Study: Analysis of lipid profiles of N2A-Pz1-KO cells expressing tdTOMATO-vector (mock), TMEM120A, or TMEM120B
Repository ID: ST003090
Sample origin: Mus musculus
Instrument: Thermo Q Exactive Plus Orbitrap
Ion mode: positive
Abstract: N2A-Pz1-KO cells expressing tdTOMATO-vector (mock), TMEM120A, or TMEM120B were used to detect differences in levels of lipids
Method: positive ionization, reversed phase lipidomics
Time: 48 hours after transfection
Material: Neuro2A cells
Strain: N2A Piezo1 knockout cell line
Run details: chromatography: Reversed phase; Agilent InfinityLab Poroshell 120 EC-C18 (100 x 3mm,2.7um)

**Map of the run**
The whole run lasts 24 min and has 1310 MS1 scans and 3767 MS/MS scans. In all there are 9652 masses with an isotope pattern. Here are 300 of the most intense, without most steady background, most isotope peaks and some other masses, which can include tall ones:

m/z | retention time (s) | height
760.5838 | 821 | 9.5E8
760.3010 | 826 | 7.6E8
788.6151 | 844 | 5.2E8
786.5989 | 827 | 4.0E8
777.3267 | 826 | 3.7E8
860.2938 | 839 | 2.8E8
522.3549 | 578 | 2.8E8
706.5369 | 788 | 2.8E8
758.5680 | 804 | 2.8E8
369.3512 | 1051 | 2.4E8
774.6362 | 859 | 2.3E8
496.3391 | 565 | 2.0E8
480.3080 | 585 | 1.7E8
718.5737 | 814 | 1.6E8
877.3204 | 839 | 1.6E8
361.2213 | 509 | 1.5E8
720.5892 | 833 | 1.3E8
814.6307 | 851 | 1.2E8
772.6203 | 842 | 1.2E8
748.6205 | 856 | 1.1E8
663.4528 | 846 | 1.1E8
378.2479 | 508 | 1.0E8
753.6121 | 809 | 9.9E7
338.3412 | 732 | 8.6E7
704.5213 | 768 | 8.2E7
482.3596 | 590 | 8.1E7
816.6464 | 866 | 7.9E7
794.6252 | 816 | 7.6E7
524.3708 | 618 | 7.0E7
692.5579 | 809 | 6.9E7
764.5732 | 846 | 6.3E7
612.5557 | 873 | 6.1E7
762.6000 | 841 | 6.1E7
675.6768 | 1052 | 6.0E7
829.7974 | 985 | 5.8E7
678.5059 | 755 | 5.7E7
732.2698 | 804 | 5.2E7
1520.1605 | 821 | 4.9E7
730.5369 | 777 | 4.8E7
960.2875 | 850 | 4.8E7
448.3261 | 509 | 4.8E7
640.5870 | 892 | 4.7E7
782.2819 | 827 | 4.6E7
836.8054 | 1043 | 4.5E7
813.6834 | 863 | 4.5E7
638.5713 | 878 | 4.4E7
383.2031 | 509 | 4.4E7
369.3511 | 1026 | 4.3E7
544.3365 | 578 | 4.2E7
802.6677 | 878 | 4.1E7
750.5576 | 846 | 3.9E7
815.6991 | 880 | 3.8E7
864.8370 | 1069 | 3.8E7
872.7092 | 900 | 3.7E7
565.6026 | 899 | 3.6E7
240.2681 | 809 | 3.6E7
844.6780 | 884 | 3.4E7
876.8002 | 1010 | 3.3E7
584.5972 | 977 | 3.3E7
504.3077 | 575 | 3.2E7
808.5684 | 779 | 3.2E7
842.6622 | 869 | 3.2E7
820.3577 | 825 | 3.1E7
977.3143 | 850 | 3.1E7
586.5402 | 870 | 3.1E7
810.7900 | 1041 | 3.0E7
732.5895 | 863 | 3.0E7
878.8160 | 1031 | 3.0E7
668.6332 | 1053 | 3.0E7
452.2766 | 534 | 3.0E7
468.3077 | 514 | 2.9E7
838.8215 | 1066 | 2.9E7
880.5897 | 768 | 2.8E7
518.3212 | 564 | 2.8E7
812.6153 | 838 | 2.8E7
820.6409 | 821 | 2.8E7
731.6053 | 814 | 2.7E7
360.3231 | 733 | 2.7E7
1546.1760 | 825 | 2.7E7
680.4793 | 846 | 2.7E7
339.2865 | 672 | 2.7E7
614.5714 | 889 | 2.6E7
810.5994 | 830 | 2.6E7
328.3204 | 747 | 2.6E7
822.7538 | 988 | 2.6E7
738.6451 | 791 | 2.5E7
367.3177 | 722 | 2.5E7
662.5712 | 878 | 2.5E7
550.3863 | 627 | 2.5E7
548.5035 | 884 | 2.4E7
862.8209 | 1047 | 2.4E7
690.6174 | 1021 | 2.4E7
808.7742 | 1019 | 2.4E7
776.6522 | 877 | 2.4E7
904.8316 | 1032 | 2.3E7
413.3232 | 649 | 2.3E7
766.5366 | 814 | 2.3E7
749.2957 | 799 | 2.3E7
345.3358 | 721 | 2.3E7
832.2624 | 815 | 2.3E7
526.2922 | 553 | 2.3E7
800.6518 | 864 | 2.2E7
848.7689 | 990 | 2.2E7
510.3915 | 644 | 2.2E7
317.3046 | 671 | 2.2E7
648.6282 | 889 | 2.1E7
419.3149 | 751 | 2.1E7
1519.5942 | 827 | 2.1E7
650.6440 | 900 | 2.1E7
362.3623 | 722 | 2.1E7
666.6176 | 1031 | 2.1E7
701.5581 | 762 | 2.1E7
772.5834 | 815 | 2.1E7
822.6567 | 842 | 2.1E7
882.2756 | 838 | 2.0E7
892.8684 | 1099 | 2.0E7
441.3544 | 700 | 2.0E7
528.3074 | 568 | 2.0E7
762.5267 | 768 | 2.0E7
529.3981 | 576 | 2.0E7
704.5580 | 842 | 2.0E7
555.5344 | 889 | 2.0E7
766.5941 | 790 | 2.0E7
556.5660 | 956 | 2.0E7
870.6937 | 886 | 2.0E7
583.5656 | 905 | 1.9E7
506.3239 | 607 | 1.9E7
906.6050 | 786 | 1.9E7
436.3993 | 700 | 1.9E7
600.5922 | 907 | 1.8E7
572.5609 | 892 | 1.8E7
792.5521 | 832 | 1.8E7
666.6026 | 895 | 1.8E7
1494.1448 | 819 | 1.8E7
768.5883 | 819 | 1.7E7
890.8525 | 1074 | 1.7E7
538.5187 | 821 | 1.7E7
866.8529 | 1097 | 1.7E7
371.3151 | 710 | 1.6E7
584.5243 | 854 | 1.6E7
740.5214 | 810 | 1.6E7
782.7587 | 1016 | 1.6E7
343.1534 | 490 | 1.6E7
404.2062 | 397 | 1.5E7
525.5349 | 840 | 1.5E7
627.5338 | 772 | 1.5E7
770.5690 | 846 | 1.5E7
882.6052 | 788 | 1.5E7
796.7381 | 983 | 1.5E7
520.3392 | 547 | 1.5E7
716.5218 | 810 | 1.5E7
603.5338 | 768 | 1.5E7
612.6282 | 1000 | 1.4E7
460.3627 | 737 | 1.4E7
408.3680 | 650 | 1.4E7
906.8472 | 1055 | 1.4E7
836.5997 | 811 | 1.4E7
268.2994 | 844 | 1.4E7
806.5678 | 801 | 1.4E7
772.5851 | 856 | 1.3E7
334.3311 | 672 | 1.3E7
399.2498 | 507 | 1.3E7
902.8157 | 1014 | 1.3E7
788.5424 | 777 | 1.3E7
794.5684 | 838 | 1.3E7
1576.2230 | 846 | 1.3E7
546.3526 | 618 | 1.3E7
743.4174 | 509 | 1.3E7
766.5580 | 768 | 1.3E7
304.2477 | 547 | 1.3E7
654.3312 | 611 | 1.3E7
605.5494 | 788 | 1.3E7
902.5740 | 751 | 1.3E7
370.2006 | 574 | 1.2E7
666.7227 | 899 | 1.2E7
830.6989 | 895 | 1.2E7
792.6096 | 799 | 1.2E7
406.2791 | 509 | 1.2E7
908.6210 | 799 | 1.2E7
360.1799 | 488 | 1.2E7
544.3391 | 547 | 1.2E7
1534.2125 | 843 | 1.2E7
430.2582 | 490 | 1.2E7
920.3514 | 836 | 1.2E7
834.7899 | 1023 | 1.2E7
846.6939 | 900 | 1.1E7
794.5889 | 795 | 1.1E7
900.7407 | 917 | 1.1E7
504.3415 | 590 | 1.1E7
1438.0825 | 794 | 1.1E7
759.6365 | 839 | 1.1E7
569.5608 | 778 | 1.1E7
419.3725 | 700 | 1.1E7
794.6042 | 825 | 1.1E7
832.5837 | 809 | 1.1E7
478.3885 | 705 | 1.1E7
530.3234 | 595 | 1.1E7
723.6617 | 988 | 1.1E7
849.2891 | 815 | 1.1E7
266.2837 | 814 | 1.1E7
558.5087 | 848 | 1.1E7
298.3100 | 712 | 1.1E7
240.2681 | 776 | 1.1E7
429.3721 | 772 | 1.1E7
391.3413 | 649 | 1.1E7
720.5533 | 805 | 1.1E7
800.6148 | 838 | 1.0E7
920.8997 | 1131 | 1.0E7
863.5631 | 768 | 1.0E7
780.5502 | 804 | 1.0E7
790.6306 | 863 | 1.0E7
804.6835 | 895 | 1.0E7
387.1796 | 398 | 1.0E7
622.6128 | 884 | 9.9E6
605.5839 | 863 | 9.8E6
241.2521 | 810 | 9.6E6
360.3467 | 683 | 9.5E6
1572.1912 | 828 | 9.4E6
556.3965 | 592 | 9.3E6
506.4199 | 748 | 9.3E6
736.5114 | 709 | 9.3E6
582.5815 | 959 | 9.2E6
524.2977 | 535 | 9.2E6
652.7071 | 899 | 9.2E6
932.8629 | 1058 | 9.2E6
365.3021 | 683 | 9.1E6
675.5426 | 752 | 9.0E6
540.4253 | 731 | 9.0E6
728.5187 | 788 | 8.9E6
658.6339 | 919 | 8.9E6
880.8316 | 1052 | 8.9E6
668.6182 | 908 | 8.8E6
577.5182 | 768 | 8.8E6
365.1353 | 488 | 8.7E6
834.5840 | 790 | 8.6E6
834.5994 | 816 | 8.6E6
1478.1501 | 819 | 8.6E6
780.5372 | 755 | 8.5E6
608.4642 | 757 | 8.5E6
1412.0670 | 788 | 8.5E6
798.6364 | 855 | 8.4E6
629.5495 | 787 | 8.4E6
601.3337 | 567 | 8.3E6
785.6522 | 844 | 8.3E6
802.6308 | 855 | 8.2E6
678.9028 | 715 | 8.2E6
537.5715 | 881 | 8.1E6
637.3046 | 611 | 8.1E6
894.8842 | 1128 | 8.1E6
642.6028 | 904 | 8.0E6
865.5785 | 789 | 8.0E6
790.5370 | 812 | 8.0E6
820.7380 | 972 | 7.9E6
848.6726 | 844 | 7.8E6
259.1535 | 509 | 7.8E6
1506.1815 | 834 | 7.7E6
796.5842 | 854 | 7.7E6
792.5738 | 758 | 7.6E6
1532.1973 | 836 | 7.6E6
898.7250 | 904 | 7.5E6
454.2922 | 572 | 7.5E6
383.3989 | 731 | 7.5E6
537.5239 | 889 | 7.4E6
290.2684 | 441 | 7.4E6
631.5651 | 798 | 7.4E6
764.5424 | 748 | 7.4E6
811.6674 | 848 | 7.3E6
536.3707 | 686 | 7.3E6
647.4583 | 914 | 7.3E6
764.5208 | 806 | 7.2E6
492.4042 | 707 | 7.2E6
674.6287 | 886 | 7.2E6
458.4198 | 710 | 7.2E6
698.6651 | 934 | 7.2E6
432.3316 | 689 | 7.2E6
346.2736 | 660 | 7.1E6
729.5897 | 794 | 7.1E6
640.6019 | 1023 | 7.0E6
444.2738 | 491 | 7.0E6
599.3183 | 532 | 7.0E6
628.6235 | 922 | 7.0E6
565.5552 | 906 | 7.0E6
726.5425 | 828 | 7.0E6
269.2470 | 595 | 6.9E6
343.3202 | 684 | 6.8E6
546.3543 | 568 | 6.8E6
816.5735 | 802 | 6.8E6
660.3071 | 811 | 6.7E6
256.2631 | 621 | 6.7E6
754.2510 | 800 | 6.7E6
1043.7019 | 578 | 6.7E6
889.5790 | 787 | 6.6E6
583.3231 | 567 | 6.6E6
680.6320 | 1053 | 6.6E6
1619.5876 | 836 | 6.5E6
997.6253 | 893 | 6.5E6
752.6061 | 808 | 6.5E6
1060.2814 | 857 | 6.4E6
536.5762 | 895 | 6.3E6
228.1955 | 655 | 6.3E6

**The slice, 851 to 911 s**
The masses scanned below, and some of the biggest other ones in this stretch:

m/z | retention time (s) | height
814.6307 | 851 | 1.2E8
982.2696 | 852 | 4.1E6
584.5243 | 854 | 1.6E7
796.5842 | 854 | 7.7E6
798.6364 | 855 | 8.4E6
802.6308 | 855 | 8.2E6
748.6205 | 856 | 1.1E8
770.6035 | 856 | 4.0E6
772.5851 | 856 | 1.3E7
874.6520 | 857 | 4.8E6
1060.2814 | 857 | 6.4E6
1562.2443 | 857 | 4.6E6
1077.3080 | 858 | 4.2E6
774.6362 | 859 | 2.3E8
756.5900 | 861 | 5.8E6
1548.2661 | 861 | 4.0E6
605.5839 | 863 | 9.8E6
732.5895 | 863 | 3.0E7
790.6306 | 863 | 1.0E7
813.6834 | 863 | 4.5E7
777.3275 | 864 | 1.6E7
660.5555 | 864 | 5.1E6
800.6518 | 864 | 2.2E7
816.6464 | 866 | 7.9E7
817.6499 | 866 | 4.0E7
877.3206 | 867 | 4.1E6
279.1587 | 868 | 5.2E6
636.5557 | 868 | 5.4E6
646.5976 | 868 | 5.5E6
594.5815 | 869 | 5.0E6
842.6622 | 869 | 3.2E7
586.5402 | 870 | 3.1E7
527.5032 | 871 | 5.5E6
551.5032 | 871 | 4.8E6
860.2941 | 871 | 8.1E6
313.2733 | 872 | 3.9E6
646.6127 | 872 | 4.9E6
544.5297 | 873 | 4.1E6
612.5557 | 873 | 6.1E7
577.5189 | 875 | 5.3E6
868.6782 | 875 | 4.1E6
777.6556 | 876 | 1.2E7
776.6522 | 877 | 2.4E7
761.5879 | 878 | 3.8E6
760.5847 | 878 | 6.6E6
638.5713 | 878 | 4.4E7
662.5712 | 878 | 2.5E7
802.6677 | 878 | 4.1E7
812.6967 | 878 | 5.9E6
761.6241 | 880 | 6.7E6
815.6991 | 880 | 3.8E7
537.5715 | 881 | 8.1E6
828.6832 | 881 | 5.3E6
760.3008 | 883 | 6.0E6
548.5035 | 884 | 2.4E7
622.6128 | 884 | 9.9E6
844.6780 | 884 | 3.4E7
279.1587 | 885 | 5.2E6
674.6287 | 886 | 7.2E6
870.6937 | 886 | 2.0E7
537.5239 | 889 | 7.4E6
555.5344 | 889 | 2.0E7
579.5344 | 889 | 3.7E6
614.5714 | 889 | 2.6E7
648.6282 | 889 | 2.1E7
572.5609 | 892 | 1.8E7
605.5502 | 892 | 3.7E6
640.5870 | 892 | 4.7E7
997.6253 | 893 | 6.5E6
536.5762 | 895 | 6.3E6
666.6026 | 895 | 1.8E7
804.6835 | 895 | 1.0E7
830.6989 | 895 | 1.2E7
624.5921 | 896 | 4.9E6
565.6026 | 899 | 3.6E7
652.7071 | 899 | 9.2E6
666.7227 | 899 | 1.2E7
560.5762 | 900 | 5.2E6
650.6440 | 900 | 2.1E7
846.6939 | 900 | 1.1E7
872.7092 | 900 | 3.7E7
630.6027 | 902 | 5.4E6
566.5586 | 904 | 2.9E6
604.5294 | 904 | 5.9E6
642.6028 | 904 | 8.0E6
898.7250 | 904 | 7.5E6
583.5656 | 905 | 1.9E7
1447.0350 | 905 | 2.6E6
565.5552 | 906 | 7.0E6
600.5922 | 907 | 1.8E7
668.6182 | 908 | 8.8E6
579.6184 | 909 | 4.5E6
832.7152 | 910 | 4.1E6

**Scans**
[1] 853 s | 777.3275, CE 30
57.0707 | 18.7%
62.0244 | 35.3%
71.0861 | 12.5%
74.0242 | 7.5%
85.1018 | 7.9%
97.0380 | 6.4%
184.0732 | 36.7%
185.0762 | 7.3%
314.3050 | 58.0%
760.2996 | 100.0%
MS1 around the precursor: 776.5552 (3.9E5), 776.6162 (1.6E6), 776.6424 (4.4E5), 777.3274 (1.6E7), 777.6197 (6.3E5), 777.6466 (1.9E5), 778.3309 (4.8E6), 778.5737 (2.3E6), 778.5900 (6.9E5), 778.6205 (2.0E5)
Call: Low-mass fragments fit 85.1018 C6H13+, 74.0242 C2H4NO2+, 71.0861 C5H11+.

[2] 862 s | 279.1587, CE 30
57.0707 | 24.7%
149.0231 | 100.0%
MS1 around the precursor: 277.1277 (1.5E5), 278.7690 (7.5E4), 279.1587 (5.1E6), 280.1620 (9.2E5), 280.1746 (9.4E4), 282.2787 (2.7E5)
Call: Likely formula C16H22O4 ([M+H]+, ion C16H23O4+).
Peaks: 57.0707 = C4H9+; 149.0231 = C8H5O3+

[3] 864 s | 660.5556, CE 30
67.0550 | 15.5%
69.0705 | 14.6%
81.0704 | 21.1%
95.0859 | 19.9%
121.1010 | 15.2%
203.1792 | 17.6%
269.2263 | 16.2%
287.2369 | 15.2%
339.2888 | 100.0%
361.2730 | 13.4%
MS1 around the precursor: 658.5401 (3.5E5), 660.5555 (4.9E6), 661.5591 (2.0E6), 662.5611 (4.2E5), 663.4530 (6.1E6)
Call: Lipid: DG 18:1_20:4 (C41H70O5, [M+NH4]+). Double-bond positions are not determined.
Peaks: 67.0550 = C5H7+; 69.0705 = C5H9+; 81.0704 = C6H9+; 95.0859 = C7H11+; 121.1010 = C9H13+; 203.1792 = C15H23+; 269.2263 = C20H29+; 287.2369 = C20H31O+

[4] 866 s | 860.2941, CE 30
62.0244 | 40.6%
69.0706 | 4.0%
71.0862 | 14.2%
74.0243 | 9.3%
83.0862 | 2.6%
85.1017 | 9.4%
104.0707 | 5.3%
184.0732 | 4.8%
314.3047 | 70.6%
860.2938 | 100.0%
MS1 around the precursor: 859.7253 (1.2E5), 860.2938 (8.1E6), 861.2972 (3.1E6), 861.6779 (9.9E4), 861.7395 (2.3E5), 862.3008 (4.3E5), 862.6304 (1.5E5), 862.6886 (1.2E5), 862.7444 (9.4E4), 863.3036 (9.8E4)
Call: Low-mass fragments fit 104.0707 C4H10NO2+, 85.1017 C6H13+, 74.0243 C2H4NO2+, 71.0862 C5H11+.

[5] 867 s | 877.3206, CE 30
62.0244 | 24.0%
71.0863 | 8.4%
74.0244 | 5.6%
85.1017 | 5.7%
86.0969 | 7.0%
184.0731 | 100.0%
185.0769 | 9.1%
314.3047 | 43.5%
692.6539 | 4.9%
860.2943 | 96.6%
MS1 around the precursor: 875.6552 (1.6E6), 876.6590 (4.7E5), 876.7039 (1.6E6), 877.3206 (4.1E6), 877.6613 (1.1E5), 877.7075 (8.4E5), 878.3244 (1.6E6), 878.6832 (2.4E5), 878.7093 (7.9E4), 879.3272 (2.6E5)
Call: Low-mass fragments fit 86.0969 C5H12N+, 85.1017 C6H13+.

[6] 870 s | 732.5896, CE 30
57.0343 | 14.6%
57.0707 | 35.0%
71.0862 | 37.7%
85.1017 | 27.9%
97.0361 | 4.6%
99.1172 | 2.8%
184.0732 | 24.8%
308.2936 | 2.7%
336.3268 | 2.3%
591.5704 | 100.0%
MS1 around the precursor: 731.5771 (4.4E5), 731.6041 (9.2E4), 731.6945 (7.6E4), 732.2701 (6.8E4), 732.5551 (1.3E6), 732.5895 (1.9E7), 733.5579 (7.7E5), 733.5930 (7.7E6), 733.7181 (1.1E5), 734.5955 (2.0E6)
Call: Ion formula C41H83NO7P+; adduct and structure open.
Peaks: 57.0343 = C3H5O+; 57.0707 = C4H9+; 71.0862 = C5H11+; 85.1017 = C6H13+; 184.0732 = C5H15NO4P+

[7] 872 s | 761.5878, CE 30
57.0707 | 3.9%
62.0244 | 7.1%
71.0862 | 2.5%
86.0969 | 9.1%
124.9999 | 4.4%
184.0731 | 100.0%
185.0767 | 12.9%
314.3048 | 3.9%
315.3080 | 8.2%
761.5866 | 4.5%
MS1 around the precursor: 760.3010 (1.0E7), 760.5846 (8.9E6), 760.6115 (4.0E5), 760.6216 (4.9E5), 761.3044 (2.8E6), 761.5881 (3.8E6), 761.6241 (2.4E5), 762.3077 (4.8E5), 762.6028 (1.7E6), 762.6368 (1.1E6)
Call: Probably PC 34:1, C42H82NO8P, as [M+H]+. The selected precursor is its M+1 isotope peak.

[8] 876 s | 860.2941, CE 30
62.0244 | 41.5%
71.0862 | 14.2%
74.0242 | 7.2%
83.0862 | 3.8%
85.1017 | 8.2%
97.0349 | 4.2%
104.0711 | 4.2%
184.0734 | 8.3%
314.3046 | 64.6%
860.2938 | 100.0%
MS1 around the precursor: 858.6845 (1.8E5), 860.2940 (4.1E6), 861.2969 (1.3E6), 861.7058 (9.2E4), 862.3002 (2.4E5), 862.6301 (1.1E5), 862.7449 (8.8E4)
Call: Low-mass fragments fit 104.0711 C4H10NO2+, 85.1017 C6H13+, 83.0862 C6H11+, 74.0242 C2H4NO2+, 71.0862 C5H11+.

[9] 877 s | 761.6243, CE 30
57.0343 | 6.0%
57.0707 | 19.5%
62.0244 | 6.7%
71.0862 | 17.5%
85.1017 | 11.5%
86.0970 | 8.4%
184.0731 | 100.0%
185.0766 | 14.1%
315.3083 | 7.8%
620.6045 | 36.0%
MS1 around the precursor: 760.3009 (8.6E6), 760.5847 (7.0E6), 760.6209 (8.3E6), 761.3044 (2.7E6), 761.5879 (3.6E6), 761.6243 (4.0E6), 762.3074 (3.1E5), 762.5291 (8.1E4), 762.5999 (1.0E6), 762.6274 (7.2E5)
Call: Ion formula C43H87NO7P+; adduct and structure open. The selected precursor is its M+1 isotope peak. The spectrum may be mixed.

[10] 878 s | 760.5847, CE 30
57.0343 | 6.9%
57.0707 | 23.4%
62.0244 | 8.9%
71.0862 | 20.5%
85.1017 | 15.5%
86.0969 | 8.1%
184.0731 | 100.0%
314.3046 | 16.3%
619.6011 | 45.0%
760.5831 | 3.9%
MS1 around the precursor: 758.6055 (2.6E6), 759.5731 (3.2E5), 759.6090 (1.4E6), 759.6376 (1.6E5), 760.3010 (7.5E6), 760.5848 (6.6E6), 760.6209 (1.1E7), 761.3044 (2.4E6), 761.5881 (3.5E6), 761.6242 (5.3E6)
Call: Probably PC 34:1, C42H82NO8P, as [M+H]+. The spectrum may be mixed.
Peaks: 57.0343 = C3H5O+; 57.0707 = C4H9+; 62.0244 = CH4NO2+; 71.0862 = C5H11+; 85.1017 = C6H13+; 86.0969 = C5H12N+; 184.0731 = C5H15NO4P+; 760.5831 = precursor

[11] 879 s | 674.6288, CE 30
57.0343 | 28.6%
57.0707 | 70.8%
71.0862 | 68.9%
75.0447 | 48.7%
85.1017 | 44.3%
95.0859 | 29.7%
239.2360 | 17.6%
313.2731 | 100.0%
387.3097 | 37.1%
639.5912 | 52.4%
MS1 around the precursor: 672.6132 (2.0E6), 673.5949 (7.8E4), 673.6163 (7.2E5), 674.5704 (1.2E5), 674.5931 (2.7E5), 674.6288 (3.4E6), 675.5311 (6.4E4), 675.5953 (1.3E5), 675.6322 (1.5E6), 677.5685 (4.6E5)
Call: Low-mass fragments fit 95.0859 C7H11+, 85.1017 C6H13+, 75.0447 C3H7O2+.

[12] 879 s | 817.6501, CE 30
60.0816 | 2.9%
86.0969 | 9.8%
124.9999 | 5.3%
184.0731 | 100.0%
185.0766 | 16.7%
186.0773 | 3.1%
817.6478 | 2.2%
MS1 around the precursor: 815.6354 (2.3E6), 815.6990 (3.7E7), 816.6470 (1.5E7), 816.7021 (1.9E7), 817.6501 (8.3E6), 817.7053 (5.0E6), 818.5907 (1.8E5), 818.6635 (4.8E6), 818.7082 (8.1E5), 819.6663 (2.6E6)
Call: Lipid PC 38:1 (C46H90NO8P, [M+H]+); chains and positions are not fixed. The selected precursor is its M+1 isotope peak.

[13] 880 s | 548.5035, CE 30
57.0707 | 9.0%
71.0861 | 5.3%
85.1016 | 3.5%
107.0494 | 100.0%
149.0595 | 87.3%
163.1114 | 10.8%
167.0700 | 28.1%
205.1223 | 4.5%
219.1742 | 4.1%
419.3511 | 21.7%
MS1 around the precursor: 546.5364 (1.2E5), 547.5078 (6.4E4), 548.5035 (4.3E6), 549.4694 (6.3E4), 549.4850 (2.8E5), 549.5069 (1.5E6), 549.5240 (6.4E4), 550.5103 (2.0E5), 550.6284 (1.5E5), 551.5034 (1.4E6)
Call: [M+NH4]+ of C35H62O3; probably Irganox 1076, CCCCCCCCCCCCCCCCCCOC(=O)CCc1cc(C(C)(C)C)c(O)c(C(C)(C)C)c1 or a near isomer. Likely class: Fatty Acyls.
Peaks: 57.0707 = C4H9+; 71.0861 = C5H11+; 107.0494 = C7H7O+; 149.0595 = C9H9O2+; 163.1114 = C11H15O+; 167.0700 = C9H11O3+; 205.1223 = C13H17O2+; 219.1742 = C15H23O+

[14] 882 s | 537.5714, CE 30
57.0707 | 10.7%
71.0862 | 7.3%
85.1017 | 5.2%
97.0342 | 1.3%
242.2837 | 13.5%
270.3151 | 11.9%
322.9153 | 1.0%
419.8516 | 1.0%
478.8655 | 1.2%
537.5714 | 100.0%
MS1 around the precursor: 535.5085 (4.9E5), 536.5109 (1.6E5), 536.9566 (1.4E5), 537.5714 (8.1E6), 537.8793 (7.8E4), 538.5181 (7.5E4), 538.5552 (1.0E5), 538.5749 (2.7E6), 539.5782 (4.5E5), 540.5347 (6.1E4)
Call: Ion formula C35H73N2O+; adduct and structure open.

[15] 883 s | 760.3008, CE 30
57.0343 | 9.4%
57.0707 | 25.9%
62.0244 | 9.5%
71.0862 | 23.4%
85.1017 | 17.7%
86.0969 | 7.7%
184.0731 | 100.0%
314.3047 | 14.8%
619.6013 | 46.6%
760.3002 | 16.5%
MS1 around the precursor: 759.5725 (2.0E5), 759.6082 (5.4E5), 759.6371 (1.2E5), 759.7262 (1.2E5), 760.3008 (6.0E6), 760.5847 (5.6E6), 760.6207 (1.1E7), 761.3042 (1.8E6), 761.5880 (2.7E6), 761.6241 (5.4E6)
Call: Low-mass fragments fit 86.0969 C5H12N+, 85.1017 C6H13+, 71.0862 C5H11+. The spectrum may be mixed.

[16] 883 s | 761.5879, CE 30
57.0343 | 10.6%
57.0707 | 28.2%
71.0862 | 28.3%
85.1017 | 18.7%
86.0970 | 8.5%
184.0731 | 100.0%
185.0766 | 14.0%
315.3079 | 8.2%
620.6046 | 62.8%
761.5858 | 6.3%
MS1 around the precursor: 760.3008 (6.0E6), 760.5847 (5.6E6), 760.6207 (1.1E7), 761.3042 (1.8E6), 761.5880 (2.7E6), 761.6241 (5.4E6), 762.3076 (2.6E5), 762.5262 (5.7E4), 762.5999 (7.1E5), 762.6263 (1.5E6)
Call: Lipid PC 34:1 (C42H82NO8P, [M+H]+); chains and positions are not fixed. The selected precursor is its M+1 isotope peak. The spectrum may be mixed.

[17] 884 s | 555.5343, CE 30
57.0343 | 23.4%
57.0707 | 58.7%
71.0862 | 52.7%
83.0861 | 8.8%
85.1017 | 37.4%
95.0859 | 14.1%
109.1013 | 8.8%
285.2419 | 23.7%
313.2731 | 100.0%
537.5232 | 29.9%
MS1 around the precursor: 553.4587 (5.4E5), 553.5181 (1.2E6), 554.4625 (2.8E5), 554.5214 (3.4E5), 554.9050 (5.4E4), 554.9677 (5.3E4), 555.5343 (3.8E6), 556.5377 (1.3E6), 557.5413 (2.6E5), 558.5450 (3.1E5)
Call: Ion formula C35H71O4+; adduct and structure open.
Peaks: 57.0343 = C3H5O+; 57.0707 = C4H9+; 71.0862 = C5H11+; 83.0861 = C6H11+; 85.1017 = C6H13+; 95.0859 = C7H11+; 109.1013 = C8H13+

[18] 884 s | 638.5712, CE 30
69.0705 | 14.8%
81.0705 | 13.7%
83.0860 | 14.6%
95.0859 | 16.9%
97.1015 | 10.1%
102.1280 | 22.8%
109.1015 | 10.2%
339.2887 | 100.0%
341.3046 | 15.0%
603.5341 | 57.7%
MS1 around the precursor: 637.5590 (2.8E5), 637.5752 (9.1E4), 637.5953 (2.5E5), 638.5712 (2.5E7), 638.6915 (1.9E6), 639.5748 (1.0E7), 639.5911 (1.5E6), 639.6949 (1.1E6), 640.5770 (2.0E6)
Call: Ion formula C39H76NO5+; adduct and structure open.

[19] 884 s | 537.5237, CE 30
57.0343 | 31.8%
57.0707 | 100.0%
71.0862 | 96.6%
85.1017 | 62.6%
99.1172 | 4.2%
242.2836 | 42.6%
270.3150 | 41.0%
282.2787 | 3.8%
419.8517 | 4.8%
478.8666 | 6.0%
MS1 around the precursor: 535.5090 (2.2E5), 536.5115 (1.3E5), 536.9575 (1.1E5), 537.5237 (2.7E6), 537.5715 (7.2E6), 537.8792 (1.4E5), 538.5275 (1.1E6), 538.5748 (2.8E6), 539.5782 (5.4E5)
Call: Elutes with scan 17, and the two masses fit one molecule, C35H70O4, as [M+H]+ there and [M+H-H2O]+ here. So this ion is probably C35H69O3+.
Peaks: 57.0343 = C3H5O+; 57.0707 = C4H9+; 71.0862 = C5H11+; 85.1017 = C6H13+; 99.1172 = C7H15+

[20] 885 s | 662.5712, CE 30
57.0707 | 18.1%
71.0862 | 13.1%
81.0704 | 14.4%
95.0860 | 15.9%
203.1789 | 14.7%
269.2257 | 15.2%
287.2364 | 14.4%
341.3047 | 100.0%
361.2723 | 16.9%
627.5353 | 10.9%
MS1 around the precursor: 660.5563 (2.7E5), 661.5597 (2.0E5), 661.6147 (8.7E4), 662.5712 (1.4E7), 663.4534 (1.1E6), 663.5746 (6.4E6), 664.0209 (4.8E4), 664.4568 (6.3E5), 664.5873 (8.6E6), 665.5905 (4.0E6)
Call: Ion formula probably C41H76NO5+.

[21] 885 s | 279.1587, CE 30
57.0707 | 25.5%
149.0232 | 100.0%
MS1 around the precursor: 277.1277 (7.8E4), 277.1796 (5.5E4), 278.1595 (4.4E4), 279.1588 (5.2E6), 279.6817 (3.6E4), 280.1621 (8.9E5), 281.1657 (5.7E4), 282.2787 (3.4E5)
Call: Likely formula C16H22O4 ([M+H]+, ion C16H23O4+). Likely class: Benzene and substituted derivatives.
Peaks: 57.0707 = C4H9+; 149.0232 = C8H5O3+

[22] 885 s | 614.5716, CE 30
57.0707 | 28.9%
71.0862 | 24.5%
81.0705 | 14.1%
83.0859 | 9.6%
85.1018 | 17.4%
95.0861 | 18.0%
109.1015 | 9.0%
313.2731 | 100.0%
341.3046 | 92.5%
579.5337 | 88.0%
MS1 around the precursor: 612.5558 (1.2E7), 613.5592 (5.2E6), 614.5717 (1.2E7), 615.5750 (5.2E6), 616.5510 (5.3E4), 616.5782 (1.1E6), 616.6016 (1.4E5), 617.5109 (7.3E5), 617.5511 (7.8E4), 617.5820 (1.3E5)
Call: diacylglycerol; DG 16:0_18:0; C37H72O5; [M+NH4]+.
Peaks: 57.0707 = C4H9+; 71.0862 = C5H11+; 81.0705 = C6H9+; 83.0859 = C6H11+; 85.1018 = C6H13+; 95.0861 = C7H11+; 109.1015 = C8H13+

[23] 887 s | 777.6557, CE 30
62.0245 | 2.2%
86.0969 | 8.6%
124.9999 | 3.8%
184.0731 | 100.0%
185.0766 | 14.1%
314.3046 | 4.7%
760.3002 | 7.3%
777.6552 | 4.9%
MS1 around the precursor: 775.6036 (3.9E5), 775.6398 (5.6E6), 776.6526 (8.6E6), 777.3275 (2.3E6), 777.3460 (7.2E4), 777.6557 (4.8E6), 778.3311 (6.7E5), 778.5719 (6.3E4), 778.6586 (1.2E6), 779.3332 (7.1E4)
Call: Lipid PC O-36:0 (C44H90NO7P, [M+H]+); chains and positions are not fixed. The selected precursor is its M+1 isotope peak.

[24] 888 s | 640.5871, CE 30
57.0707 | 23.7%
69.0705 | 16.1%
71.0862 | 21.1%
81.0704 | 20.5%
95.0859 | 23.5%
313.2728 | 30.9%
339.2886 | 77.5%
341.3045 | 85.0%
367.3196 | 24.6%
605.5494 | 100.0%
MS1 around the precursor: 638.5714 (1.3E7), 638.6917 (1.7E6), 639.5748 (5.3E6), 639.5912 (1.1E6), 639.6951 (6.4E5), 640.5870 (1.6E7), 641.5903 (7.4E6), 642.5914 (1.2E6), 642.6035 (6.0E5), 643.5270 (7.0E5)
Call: Level 3: DG 36:1 | C39H74O5 | [M+NH4]+.
Peaks: 57.0707 = C4H9+; 69.0705 = C5H9+; 71.0862 = C5H11+; 81.0704 = C6H9+; 95.0859 = C7H11+

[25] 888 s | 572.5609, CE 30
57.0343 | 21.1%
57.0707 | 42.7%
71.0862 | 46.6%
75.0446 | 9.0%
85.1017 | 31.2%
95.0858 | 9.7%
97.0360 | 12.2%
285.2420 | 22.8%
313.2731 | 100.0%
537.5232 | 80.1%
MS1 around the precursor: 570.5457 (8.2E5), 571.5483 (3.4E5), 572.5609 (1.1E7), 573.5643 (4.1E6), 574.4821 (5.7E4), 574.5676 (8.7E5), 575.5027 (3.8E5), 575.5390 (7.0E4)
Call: Elutes with scan 17, and the two masses fit one molecule, C35H70O4, as [M+H]+ there and [M+NH4]+ here. So this ion is probably C35H74NO4+.

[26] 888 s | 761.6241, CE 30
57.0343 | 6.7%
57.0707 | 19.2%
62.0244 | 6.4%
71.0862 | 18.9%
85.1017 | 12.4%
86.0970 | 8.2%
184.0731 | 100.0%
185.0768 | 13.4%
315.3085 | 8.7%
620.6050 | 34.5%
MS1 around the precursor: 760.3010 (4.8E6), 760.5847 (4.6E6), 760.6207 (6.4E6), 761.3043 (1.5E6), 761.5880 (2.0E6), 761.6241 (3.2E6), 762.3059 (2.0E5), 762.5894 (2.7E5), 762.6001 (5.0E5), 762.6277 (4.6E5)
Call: Ion formula C43H87NO7P+; adduct and structure open. The selected precursor is its M+1 isotope peak. The spectrum may be mixed.

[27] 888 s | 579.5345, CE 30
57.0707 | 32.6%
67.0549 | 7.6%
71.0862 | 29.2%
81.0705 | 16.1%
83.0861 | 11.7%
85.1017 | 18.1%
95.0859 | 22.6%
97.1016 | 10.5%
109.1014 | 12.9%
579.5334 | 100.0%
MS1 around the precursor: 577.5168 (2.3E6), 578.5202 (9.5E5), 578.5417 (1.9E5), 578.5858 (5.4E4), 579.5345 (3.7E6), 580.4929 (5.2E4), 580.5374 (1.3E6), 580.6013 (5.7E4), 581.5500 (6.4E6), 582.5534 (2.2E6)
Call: Comes out with scan 22, and the two masses fit one molecule, C37H72O5, as [M+NH4]+ there and [M+H-H2O]+ here. So this ion is probably C37H71O4+.
Peaks: 57.0707 = C4H9+; 67.0549 = C5H7+; 71.0862 = C5H11+; 81.0705 = C6H9+; 83.0861 = C6H11+; 85.1017 = C6H13+; 95.0859 = C7H11+; 97.1016 = C7H13+; 109.1014 = C8H13+; 579.5334 = precursor

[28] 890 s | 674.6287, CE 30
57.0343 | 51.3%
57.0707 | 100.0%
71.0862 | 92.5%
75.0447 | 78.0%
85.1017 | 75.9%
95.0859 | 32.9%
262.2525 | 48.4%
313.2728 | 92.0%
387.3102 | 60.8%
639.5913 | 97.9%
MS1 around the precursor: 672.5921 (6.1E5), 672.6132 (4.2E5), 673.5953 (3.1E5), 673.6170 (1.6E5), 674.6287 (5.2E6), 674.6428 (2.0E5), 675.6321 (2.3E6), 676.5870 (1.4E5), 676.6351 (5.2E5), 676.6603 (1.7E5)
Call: Low-mass fragments fit 95.0859 C7H11+, 85.1017 C6H13+, 75.0447 C3H7O2+.

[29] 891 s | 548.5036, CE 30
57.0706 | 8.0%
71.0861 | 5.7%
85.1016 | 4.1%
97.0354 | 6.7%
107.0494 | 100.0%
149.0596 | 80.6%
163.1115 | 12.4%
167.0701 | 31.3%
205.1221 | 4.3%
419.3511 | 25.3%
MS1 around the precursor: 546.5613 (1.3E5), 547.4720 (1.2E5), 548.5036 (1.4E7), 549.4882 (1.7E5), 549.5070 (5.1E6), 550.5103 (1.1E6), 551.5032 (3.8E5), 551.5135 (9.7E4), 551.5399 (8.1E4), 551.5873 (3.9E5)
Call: [M+NH4]+ of C35H62O3; probably Irganox 1076, CCCCCCCCCCCCCCCCCCOC(=O)CCc1cc(C(C)(C)C)c(O)c(C(C)(C)C)c1 or a near isomer.
Peaks: 57.0706 = C4H9+; 71.0861 = C5H11+; 85.1016 = C6H13+; 107.0494 = C7H7O+; 149.0596 = C9H9O2+; 163.1115 = C11H15O+; 167.0701 = C9H11O3+; 205.1221 = C13H17O2+

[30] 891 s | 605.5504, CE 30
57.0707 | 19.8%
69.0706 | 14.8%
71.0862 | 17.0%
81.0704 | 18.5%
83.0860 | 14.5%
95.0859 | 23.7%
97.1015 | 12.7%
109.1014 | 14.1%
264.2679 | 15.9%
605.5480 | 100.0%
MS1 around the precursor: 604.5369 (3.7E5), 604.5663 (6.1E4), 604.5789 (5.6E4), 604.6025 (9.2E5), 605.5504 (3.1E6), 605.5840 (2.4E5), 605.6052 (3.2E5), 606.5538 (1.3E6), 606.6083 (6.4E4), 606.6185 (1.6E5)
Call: Comes out with scan 24, and the two masses fit one molecule, C39H74O5, as [M+NH4]+ there and [M+H-H2O]+ here. Without that clue: Low-mass fragments fit 109.1014 C8H13+, 97.1015 C7H13+, 95.0859 C7H11+, 83.0860 C6H11+, 81.0704 C6H9+, 71.0862 C5H11+.

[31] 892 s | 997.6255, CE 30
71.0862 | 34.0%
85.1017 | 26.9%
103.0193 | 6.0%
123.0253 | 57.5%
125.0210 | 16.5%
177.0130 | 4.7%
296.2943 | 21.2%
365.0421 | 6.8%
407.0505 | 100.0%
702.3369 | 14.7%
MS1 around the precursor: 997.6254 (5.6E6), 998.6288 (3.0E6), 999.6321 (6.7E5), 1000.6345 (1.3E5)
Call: Low-mass fragments fit 85.1017 C6H13+, 71.0862 C5H11+.

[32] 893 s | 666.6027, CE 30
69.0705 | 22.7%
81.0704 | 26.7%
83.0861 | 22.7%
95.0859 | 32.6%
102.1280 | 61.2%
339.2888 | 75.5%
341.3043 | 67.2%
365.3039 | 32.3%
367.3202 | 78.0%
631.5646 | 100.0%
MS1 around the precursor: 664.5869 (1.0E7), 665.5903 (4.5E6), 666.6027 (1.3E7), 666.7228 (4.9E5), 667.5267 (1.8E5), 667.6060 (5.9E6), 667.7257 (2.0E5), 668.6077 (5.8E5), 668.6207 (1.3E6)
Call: Ion formula C41H80NO5+; adduct and structure open.

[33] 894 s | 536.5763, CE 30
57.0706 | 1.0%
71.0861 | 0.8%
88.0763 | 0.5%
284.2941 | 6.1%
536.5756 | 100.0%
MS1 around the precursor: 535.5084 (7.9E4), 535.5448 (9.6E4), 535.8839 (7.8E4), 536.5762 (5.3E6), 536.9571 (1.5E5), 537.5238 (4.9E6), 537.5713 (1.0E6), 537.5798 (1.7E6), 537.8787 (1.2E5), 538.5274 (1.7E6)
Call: Ion formula C36H74NO+; adduct and structure open.

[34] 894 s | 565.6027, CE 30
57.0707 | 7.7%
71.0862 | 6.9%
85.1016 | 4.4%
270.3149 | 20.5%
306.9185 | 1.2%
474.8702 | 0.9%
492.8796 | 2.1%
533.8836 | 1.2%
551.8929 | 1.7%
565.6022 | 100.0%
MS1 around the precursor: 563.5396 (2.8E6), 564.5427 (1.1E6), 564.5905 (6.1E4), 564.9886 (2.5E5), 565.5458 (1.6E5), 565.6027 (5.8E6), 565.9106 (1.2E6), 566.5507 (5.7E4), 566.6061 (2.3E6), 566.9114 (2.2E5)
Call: Ion formula C37H77N2O+; adduct and structure open.

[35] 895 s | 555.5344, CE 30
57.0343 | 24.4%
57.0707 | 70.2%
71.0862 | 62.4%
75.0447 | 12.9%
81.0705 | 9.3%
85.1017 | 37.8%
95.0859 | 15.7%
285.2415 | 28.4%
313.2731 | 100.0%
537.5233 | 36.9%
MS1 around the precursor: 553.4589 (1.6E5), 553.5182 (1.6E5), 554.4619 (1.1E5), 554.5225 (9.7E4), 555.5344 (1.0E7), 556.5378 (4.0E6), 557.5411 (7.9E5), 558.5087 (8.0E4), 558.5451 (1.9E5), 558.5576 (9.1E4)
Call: Ion formula C35H71O4+; adduct and structure open.
Peaks: 57.0343 = C3H5O+; 57.0707 = C4H9+; 71.0862 = C5H11+; 75.0447 = C3H7O2+; 81.0705 = C6H9+; 85.1017 = C6H13+; 95.0859 = C7H11+

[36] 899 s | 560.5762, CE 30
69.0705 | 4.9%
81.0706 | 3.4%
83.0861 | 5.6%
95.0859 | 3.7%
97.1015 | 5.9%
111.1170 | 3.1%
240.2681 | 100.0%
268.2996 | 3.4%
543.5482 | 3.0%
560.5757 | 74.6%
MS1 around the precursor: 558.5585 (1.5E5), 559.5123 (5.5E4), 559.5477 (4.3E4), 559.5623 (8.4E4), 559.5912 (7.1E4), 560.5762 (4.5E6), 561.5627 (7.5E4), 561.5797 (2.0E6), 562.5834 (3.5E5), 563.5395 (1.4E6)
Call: Low-mass fragments fit 97.1015 C7H13+, 83.0861 C6H11+.

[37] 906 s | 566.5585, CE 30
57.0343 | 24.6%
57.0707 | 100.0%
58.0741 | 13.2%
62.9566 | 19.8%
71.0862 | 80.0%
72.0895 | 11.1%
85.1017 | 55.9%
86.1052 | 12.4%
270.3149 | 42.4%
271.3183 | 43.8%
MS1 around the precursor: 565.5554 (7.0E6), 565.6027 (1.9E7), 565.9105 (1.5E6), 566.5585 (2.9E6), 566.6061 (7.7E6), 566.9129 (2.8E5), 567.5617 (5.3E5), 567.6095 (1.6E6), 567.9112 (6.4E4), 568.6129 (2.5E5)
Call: Low-mass fragments fit 85.1017 C6H13+, 71.0862 C5H11+. The spectrum may be mixed.

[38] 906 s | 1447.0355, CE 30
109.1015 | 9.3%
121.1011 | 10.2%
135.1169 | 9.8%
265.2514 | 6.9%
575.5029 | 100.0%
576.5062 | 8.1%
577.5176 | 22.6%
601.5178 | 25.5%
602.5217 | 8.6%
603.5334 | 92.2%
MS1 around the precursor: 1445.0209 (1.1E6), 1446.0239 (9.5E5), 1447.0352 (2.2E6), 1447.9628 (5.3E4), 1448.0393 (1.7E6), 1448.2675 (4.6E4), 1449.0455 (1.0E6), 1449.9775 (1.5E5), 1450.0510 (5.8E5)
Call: Ion formula C79H150NO17P2+; adduct and structure open. Much of the strong signal is not assigned to this ion.

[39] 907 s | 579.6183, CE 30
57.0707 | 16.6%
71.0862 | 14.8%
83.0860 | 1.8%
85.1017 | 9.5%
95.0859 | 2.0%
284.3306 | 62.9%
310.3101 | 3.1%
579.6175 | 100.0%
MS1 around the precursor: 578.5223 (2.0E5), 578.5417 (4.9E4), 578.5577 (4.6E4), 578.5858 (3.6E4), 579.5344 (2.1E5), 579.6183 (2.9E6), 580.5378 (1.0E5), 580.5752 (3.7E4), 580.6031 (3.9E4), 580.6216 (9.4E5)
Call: Low-mass fragments fit 85.1017 C6H13+, 71.0862 C5H11+.

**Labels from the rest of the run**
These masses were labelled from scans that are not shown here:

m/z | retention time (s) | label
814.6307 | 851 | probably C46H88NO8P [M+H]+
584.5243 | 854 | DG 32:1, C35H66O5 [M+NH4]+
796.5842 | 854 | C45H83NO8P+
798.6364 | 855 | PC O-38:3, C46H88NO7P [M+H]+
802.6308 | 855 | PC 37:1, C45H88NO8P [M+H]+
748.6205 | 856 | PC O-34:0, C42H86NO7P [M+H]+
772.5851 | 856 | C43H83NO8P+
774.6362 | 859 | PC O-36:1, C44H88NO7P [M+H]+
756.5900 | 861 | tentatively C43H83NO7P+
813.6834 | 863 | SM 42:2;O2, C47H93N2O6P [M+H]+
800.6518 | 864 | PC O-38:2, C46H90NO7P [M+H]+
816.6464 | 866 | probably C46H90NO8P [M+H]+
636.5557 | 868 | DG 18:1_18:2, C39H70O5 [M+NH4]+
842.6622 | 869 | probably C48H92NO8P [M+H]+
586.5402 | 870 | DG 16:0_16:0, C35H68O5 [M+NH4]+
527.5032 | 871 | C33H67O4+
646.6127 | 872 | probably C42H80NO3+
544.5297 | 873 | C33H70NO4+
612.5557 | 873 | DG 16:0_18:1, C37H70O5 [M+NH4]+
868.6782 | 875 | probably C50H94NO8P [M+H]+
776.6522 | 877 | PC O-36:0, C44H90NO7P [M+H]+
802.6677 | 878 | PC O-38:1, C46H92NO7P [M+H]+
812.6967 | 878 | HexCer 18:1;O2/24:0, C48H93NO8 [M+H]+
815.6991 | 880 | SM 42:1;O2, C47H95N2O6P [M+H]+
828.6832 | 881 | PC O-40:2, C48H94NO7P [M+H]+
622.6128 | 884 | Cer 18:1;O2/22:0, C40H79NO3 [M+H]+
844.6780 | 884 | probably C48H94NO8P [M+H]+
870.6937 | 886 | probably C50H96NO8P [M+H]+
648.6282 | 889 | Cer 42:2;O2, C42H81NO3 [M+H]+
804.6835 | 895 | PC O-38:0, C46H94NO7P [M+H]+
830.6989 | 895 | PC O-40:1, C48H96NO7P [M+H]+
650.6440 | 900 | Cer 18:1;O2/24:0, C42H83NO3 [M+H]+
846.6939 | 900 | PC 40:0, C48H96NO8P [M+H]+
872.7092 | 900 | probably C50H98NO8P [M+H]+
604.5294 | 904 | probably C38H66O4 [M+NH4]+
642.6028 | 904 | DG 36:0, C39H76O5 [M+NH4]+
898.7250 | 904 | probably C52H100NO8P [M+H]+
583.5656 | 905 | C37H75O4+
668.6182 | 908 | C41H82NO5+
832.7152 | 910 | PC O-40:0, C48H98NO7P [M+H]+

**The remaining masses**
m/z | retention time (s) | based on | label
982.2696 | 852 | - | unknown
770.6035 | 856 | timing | probably [M+Na]+ of the molecule that gives 748.6205 (PC O-34:0)
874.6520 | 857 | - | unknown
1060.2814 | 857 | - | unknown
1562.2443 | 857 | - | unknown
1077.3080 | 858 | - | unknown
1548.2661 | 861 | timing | probably [2M+H]+ of the molecule that gives 774.6362 (PC O-36:1)
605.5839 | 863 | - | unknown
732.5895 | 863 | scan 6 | C41H83NO7P+
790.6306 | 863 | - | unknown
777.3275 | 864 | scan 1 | unknown
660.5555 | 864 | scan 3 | DG 18:1_20:4, C41H70O5 [M+NH4]+
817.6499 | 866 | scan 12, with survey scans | probably an isotope peak of 816.6464
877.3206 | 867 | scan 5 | unknown
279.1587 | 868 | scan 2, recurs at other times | probably C16H22O4 [M+H]+ (perhaps background, or a peak's tail)
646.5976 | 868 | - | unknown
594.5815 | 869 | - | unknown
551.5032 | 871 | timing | probably [M+H-H2O]+ of the molecule that gives 586.5402 (DG 16:0_16:0)
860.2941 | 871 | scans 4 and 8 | unknown
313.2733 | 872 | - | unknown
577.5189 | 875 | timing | probably [M+H-H2O]+ of the molecule that gives 612.5557 (DG 16:0_18:1)
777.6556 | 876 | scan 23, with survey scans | probably an isotope peak of 776.6522
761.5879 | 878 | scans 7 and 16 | perhaps an isotope peak of C42H83NO8P+
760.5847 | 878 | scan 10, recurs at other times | likely PC 34:1, C42H82NO8P [M+H]+ (the spectrum may be mixed) (perhaps background, or a peak's tail)
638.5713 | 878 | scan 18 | probably C39H76NO5+
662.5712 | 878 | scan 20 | tentatively C41H76NO5+
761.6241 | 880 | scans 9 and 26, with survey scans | probably an isotope peak of 760.6207
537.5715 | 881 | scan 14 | probably C35H73N2O+
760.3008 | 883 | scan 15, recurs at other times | unknown (perhaps background, or a peak's tail)
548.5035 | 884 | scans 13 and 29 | likely Irganox 1076 or an isomer, C35H62O3 [M+NH4]+, usually a lab contaminant
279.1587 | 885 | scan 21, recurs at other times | probably C16H22O4 [M+H]+ (perhaps background, or a peak's tail)
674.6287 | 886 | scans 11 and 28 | unknown
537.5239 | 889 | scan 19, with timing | probably [M+H-H2O]+ of the molecule that gives 555.5344 (C35H70O4)
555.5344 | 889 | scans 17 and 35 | C35H71O4+, which with 572.5609 and 537.5239 fits [M+H]+ of C35H70O4
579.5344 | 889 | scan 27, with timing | probably [M+H-H2O]+ of the molecule that gives 614.5714 (DG 16:0_18:0)
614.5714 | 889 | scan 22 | DG 16:0_18:0, C37H72O5 [M+NH4]+
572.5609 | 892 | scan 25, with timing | probably [M+NH4]+ of the molecule that gives 555.5344 (C35H70O4)
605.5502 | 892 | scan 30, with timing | probably [M+H-H2O]+ of the molecule that gives 640.5870 (DG 36:1)
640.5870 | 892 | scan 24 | DG 36:1, C39H74O5 [M+NH4]+
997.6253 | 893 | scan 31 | unknown
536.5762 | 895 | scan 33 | probably C36H74NO+
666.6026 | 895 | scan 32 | probably C41H80NO5+
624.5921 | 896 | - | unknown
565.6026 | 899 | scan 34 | probably C37H77N2O+
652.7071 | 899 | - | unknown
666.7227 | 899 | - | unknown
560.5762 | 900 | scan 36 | unknown
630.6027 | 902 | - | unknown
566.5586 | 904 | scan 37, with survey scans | probably an isotope peak of 565.5552
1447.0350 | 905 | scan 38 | probably C79H150NO17P2+ (the spectrum may be mixed)
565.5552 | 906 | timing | probably [M+H-H2O]+ of the molecule that gives 583.5656 (C37H74O4)
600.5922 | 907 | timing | probably [M+NH4]+ of the molecule that gives 583.5656 (C37H74O4)
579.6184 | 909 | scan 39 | unknown

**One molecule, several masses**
- At 856 s, 2 masses probably come from one molecule, PC O-34:0 (C42H86NO7P): 748.6205 [M+H]+ and 770.6035 [M+Na]+.
- At 859 s, 2 masses probably come from one molecule, PC O-36:1 (C44H88NO7P): 774.6362 [M+H]+ and 1548.2661 [2M+H]+.
- At 870 s, 2 masses probably come from one molecule, DG 16:0_16:0 (C35H68O5): 586.5402 [M+NH4]+ and 551.5032 [M+H-H2O]+.
- At 873 s, 2 masses probably come from one molecule, DG 16:0_18:1 (C37H70O5): 612.5557 [M+NH4]+ and 577.5189 [M+H-H2O]+.
- At 889 s, 2 masses probably come from one molecule, DG 16:0_18:0 (C37H72O5): 614.5714 [M+NH4]+ and 579.5344 [M+H-H2O]+.
- At 889 s, 3 masses probably come from one molecule, C35H70O4: 555.5344 [M+H]+, 572.5609 [M+NH4]+ and 537.5239 [M+H-H2O]+.
- At 892 s, 2 masses probably come from one molecule, DG 36:1 (C39H74O5): 640.5870 [M+NH4]+ and 605.5502 [M+H-H2O]+.
- At 905 s, 3 masses probably come from one molecule, C37H74O4: 583.5656 [M+H]+, 600.5922 [M+NH4]+ and 565.5552 [M+H-H2O]+.